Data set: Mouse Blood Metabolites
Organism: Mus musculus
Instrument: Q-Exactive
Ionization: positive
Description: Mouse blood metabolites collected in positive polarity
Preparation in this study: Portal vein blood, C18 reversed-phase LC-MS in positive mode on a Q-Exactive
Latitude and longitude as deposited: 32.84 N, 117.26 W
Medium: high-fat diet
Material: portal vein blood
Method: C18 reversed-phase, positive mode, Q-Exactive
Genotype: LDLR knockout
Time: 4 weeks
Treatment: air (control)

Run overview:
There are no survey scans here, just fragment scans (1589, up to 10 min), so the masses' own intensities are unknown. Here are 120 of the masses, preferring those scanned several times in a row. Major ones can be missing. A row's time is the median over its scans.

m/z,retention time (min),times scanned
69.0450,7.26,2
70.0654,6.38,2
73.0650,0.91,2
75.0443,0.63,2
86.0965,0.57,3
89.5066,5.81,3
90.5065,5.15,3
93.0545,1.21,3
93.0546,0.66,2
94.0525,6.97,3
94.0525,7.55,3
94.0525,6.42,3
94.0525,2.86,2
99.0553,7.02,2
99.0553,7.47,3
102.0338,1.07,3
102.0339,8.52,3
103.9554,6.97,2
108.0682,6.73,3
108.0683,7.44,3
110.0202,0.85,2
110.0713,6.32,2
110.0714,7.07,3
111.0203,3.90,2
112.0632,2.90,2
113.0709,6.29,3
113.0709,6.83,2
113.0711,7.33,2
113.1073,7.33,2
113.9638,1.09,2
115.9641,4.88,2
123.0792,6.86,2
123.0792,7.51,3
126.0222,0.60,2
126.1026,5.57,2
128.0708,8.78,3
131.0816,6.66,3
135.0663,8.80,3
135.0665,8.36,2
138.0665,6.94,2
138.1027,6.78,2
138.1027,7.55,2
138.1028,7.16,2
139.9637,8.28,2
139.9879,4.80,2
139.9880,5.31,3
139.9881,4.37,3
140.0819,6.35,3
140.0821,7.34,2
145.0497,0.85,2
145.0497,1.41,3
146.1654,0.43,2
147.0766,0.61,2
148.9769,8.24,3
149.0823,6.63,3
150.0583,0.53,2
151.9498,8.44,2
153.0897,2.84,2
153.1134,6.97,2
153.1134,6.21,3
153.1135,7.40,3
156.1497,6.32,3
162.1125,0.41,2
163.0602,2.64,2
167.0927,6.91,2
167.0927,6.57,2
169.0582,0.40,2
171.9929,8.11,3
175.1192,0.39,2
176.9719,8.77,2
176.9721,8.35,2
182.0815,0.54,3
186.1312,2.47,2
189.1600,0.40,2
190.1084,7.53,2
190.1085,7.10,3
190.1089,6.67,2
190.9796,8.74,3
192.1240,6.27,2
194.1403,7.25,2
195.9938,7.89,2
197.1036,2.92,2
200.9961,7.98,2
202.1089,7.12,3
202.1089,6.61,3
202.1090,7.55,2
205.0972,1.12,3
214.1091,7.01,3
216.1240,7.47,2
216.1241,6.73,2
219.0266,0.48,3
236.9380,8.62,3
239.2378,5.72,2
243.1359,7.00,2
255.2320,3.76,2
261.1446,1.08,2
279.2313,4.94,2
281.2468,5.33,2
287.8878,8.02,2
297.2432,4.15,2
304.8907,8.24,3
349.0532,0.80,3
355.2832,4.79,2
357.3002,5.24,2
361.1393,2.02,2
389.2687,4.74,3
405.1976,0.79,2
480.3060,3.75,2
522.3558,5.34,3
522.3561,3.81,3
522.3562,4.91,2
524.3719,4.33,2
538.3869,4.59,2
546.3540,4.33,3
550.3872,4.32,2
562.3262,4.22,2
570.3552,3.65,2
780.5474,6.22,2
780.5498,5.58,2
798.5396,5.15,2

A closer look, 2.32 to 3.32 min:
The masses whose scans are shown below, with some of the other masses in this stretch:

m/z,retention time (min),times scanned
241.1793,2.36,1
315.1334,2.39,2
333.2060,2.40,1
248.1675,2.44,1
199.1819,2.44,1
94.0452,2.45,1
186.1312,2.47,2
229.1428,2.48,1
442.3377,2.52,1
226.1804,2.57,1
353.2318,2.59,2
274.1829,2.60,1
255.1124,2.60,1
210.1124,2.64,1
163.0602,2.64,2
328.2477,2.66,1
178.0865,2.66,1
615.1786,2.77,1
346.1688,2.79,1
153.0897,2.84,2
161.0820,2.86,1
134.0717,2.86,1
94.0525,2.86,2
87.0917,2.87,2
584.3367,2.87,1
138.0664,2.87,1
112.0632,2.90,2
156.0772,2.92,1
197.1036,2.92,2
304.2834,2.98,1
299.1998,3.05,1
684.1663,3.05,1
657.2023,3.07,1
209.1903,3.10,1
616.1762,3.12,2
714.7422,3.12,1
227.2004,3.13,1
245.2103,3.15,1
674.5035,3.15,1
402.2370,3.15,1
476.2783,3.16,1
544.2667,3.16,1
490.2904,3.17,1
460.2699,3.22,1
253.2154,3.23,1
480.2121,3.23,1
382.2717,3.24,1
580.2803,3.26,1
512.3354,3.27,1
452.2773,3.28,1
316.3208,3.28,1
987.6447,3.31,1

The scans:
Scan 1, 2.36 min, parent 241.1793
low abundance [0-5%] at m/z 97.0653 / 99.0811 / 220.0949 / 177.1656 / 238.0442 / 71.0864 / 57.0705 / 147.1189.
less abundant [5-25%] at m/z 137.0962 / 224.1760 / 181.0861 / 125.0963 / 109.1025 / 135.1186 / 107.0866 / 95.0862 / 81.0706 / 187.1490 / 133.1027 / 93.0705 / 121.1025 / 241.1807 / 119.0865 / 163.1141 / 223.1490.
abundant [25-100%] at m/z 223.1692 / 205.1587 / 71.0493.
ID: Fragment formulas: 223.1692 C14H23O2+, 205.1587 C14H21O+. Likely formula C14H24O3 ([M+H]+, ion C14H25O3+). Estimated probability 0.74.

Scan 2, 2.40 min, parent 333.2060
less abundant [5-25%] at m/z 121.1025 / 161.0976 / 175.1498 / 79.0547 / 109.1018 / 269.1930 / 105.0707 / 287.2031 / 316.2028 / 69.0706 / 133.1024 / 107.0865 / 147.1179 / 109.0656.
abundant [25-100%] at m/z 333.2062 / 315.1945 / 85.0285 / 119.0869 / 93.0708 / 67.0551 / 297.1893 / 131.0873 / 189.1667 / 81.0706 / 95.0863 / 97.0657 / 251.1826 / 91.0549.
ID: Assigned ions: 315.1945 C20H27O3+, 95.0863 C7H11+, 93.0708 C7H9+, 85.0285 C4H5O2+, 81.0706 C6H9+, 67.0551 C5H7+. Ion formula C20H29O4+; adduct and structure open. Estimated probability 0.99.

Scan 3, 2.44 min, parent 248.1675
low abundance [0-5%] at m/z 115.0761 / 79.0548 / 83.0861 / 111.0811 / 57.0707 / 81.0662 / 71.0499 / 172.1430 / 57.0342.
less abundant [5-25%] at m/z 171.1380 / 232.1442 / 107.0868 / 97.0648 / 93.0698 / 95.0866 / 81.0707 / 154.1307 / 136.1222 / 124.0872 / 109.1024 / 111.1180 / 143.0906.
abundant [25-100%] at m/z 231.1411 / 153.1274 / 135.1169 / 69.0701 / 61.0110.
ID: Assigned product ions: 231.1411 C12H23O2S+, 153.1274 C10H17O+. Ion formula C12H26NO2S+; adduct and structure open. Estimated probability 0.98.

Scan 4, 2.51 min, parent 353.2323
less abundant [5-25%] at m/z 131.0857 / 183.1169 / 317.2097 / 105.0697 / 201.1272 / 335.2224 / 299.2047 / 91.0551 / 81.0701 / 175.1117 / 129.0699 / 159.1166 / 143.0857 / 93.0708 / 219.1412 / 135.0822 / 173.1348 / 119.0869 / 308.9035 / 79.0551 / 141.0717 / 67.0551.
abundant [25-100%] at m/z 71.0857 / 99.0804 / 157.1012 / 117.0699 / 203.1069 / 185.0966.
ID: Fragment formulas: 157.1012 C12H13+, 99.0804 C6H11O+, 71.0857 C5H11+. Likely formula C20H32O5 ([M+H]+, ion C20H33O5+). Estimated probability 0.82.

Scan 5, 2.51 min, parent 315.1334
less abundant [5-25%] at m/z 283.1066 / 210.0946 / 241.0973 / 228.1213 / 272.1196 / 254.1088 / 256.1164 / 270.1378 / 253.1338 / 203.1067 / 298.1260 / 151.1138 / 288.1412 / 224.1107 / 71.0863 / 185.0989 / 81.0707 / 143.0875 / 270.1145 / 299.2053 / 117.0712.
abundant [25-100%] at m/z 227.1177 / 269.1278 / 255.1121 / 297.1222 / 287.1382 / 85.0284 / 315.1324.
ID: Fragments: 269.1278 C16H17N2O2+, 255.1121 C15H15N2O2+, 227.1177 C14H15N2O+. Likely formula C17H18N2O4 ([M+H]+, ion C17H19N2O4+). Estimated probability 0.92.
Candidates for C17H18N2O4 [M+H]+, with the chance of each: C=CC1=C(C)C(=O)NC1=Cc1[nH]c(C=O)c(CCC(=O)O)c1C, p=0.18; C=CC1=C(C)C(=Cc2[nH]c(C=O)c(CCC(=O)O)c2C)NC1=O, p=0.09; none of these, p=0.73

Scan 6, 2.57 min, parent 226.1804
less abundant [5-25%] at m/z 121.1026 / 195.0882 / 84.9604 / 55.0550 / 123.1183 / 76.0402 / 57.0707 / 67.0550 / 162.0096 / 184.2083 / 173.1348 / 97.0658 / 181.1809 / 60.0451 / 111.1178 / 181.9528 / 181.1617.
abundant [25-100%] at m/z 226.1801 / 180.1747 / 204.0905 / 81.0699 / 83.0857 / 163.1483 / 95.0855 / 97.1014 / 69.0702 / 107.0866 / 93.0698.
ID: Assigned ions: 180.1747 C12H22N+, 83.0857 C6H11+, 81.0699 C6H9+. Ion formula C13H24NO2+; adduct and structure open. Estimated probability 1.00.

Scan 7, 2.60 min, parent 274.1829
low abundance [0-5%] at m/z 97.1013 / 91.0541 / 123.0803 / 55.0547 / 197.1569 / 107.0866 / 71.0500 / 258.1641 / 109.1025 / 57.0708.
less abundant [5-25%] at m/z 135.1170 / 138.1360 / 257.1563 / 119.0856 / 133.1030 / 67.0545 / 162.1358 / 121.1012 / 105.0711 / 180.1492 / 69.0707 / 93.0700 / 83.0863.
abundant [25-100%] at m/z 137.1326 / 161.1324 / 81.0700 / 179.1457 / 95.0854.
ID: Peaks explained: 161.1324 C12H17+, 137.1326 C10H17+. Ion formula C14H28NO2S+; adduct and structure open. Estimated probability 0.96.

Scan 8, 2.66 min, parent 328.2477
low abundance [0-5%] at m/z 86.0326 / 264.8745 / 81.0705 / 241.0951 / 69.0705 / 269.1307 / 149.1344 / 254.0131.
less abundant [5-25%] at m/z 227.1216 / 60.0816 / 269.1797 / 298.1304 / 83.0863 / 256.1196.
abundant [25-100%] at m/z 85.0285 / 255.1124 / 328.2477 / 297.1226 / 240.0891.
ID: Ion formula C18H34NO4+; adduct and structure open.

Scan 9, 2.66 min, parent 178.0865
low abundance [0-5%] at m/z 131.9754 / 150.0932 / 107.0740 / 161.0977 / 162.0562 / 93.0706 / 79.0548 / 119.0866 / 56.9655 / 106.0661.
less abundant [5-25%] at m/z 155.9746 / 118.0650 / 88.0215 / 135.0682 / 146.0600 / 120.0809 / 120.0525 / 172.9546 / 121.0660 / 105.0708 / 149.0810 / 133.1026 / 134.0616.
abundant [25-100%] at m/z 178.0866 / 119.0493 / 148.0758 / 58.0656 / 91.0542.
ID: Fragments: 148.0758 C9H10NO+, 119.0493 C8H7O+, 58.0656 C3H8N+. Ion formula C10H12NO2+; adduct and structure open. Estimated probability 0.94.

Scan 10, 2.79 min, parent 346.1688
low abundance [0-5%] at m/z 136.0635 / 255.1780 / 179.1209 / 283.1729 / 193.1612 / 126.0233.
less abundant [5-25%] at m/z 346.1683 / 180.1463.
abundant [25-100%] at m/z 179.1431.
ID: Ion formula C16H28NO5S+; adduct and structure open. Estimated probability 0.92.

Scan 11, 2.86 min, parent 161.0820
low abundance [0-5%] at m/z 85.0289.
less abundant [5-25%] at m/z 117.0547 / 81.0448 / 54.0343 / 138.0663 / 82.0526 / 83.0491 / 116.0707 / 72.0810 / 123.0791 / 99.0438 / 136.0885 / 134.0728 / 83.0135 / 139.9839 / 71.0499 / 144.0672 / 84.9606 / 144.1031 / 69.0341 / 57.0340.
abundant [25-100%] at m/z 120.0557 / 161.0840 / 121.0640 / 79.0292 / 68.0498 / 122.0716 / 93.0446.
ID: Candidate ion formulas, none certain: C8H9N4+, score 0.79. If right, neutral C8H8N4, [M+H]+. If C8H9N4+: peaks explained: 120.0557 C6H6N3+, 79.0292 C4H3N2+.

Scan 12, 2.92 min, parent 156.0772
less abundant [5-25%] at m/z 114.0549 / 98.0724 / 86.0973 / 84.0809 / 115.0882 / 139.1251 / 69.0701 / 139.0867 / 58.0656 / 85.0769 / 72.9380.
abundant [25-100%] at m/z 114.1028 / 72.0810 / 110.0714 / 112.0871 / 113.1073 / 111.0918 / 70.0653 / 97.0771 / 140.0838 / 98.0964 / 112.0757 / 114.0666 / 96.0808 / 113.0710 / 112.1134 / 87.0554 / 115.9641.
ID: Losses from the precursor: C2H2O to 114.0666, HNCO to 113.0710, CO2 to 112.0871, CH2O2 to 110.0714. Fragments: 112.0871 C5H10N3+, 110.0714 C5H8N3+, 72.0810 C4H10N+, 70.0653 C4H8N+. Tentative composition C6H10N3O2+.

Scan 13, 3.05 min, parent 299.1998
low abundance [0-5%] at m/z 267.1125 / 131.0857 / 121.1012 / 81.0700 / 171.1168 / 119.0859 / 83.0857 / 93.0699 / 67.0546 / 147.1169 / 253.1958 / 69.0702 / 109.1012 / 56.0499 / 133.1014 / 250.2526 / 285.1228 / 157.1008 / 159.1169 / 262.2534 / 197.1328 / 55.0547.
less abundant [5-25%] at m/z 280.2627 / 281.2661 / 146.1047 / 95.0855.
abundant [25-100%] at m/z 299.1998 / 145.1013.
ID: Ion formula C20H27O2+; adduct and structure open. Estimated probability 1.00.
Candidates, with the chance of each: CC(C)(O)c1ccc2c(c1)CCC1C(C)(C(=O)O)CCCC21C as [M+H-H2O]+, p=0.24; C=CCc1ccc2c(c1)CCC1C(C)(C(=O)O)CCCC21C as [M+H]+, p=0.05; 3,4-didehydroretinoic acid, CC(C=CC1=C(C)C=CCC1(C)C)=CC=CC(C)=CC(=O)O as [M+H]+, p=0.04; none of these, p=0.67

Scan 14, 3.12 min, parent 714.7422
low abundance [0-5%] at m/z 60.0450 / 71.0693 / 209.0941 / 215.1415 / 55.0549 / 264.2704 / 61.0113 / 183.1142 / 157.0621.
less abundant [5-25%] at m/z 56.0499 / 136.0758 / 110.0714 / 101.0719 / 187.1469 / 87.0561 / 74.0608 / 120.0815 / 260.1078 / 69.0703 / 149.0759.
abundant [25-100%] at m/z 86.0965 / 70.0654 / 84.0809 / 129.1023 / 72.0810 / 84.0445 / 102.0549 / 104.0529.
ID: Low-mass fragments fit 86.0965 C5H12N+, 84.0809 C5H10N+, 84.0445 C4H6NO+, 72.0810 C4H10N+, 70.0654 C4H8N+.

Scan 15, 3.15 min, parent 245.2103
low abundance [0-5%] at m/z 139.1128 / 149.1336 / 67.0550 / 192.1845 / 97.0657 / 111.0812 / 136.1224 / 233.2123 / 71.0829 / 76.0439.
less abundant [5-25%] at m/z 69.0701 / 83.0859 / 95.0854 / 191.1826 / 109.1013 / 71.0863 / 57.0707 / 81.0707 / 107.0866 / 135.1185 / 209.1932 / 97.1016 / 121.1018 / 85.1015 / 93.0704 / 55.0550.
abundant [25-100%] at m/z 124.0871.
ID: Fragments: 95.0854 C7H11+, 83.0859 C6H11+, 69.0701 C5H9+. Likely formula C14H28O3 ([M+H]+, ion C14H29O3+). Estimated probability 0.96. Class: Fatty Acyls.

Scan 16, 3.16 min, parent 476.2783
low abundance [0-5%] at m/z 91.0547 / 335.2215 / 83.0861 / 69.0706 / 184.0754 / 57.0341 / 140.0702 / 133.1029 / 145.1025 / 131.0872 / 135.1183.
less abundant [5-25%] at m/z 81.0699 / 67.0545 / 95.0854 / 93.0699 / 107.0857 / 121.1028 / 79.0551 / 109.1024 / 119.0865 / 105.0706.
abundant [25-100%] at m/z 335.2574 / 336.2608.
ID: Fragment formulas: 335.2574 C21H35O3+, 81.0699 C6H9+. [M+H]+ of LPE 18:3, C23H42NO7P (rule-based lipid annotation). Double-bond position and branching are not determined.

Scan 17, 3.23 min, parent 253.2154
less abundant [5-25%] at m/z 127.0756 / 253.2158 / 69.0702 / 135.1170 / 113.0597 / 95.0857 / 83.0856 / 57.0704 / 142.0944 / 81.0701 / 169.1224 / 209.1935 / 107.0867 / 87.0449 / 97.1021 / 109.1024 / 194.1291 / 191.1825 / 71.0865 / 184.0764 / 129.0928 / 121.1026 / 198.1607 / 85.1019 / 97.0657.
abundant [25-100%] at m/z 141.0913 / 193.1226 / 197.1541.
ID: Assigned ions: 197.1541 C12H21O2+, 141.0913 C8H13O2+, 135.1170 C10H15+, 127.0756 C7H11O2+, 113.0597 C6H9O2+, 69.0702 C5H9+. Ion formula C16H29O2+; adduct and structure open. Estimated probability 0.96.

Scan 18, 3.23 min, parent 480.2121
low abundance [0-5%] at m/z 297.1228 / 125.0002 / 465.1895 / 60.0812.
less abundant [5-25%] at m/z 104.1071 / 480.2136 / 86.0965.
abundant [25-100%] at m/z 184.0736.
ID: Low-mass fragments fit 104.1071 C5H14NO+, 86.0965 C5H12N+.

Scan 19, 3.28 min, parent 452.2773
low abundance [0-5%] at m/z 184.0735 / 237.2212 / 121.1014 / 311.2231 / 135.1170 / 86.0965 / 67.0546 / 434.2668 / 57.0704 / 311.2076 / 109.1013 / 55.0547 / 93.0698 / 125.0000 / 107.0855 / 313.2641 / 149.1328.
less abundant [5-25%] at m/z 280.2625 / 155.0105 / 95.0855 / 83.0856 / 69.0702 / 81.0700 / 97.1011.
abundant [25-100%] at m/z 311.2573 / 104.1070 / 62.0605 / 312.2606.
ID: Peaks explained: 311.2573 C19H35O3+, 280.2625 C18H34NO+, 155.0105 C3H8O5P+, 95.0855 C7H11+, 83.0856 C6H11+, 62.0605 C2H8NO+. Fragments are those of a lysophosphatidylethanolamine. Mass fits LPE 16:1, C21H42NO7P, as [M+H]+.

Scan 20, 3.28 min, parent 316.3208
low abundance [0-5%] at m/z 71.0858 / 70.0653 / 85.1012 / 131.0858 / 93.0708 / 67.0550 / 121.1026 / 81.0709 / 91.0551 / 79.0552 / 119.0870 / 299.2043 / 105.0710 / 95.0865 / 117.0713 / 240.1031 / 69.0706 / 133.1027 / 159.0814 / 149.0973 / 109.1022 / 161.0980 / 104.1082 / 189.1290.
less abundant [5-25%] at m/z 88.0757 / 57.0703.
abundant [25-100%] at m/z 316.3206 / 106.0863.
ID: Fragments: 85.1012 C6H13+, 71.0858 C5H11+, 57.0703 C4H9+. Ion formula C19H42NO2+; adduct and structure open. Estimated probability 1.00.

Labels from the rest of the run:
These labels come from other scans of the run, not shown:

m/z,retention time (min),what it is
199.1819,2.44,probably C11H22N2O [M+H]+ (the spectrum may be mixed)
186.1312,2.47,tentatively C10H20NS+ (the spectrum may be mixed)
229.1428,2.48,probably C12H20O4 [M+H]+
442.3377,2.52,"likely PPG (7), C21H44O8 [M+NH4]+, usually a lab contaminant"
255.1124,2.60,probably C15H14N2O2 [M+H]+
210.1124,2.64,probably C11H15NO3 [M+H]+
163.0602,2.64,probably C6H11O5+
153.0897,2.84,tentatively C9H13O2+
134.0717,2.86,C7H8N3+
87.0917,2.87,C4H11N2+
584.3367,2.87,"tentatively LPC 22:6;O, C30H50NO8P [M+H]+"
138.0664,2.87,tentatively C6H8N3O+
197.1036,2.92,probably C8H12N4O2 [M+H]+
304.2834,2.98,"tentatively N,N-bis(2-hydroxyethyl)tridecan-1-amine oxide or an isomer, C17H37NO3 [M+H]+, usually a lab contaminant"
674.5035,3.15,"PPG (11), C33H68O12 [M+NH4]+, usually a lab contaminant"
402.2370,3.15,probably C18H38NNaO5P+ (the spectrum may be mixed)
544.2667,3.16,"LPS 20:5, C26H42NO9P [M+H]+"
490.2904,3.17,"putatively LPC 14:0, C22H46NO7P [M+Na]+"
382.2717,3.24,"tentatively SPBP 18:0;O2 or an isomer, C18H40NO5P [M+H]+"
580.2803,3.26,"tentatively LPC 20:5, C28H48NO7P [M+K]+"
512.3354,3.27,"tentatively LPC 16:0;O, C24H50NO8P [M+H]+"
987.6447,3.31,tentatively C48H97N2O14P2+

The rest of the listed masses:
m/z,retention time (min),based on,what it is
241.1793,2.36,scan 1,probably C14H24O3 [M+H]+
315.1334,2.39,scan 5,probably C17H18N2O4 [M+H]+
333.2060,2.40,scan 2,C20H29O4+
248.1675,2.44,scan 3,C12H26NO2S+
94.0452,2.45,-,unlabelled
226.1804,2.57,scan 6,C13H24NO2+
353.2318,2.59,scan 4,probably C20H32O5 [M+H]+
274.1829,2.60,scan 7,C14H28NO2S+
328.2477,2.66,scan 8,probably C18H34NO4+
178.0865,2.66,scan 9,C10H12NO2+
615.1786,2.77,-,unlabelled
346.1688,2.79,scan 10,C16H28NO5S+
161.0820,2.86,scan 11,unlabelled
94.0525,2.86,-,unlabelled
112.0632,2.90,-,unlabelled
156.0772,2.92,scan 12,tentatively C6H10N3O2+
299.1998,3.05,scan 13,C20H27O2+
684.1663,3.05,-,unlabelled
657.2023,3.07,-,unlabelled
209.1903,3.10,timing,probably [M+H-2H2O]+ of the molecule that gives 245.2103 (C14H28O3)
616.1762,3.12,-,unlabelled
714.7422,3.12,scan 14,unlabelled
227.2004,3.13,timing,probably [M+H-H2O]+ of the molecule that gives 245.2103 (C14H28O3)
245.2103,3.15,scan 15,probably C14H28O3 [M+H]+
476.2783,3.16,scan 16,"LPE 18:3, C23H42NO7P [M+H]+"
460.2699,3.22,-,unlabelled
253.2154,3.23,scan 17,C16H29O2+
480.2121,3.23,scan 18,unlabelled
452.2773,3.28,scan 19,"LPE 16:1, C21H42NO7P [M+H]+"
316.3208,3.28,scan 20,C19H42NO2+

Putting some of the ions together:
- At 3.15 min, 3 masses probably come from one molecule, C14H28O3: 245.2103 [M+H]+, 227.2004 [M+H-H2O]+ and 209.1903 [M+H-2H2O]+.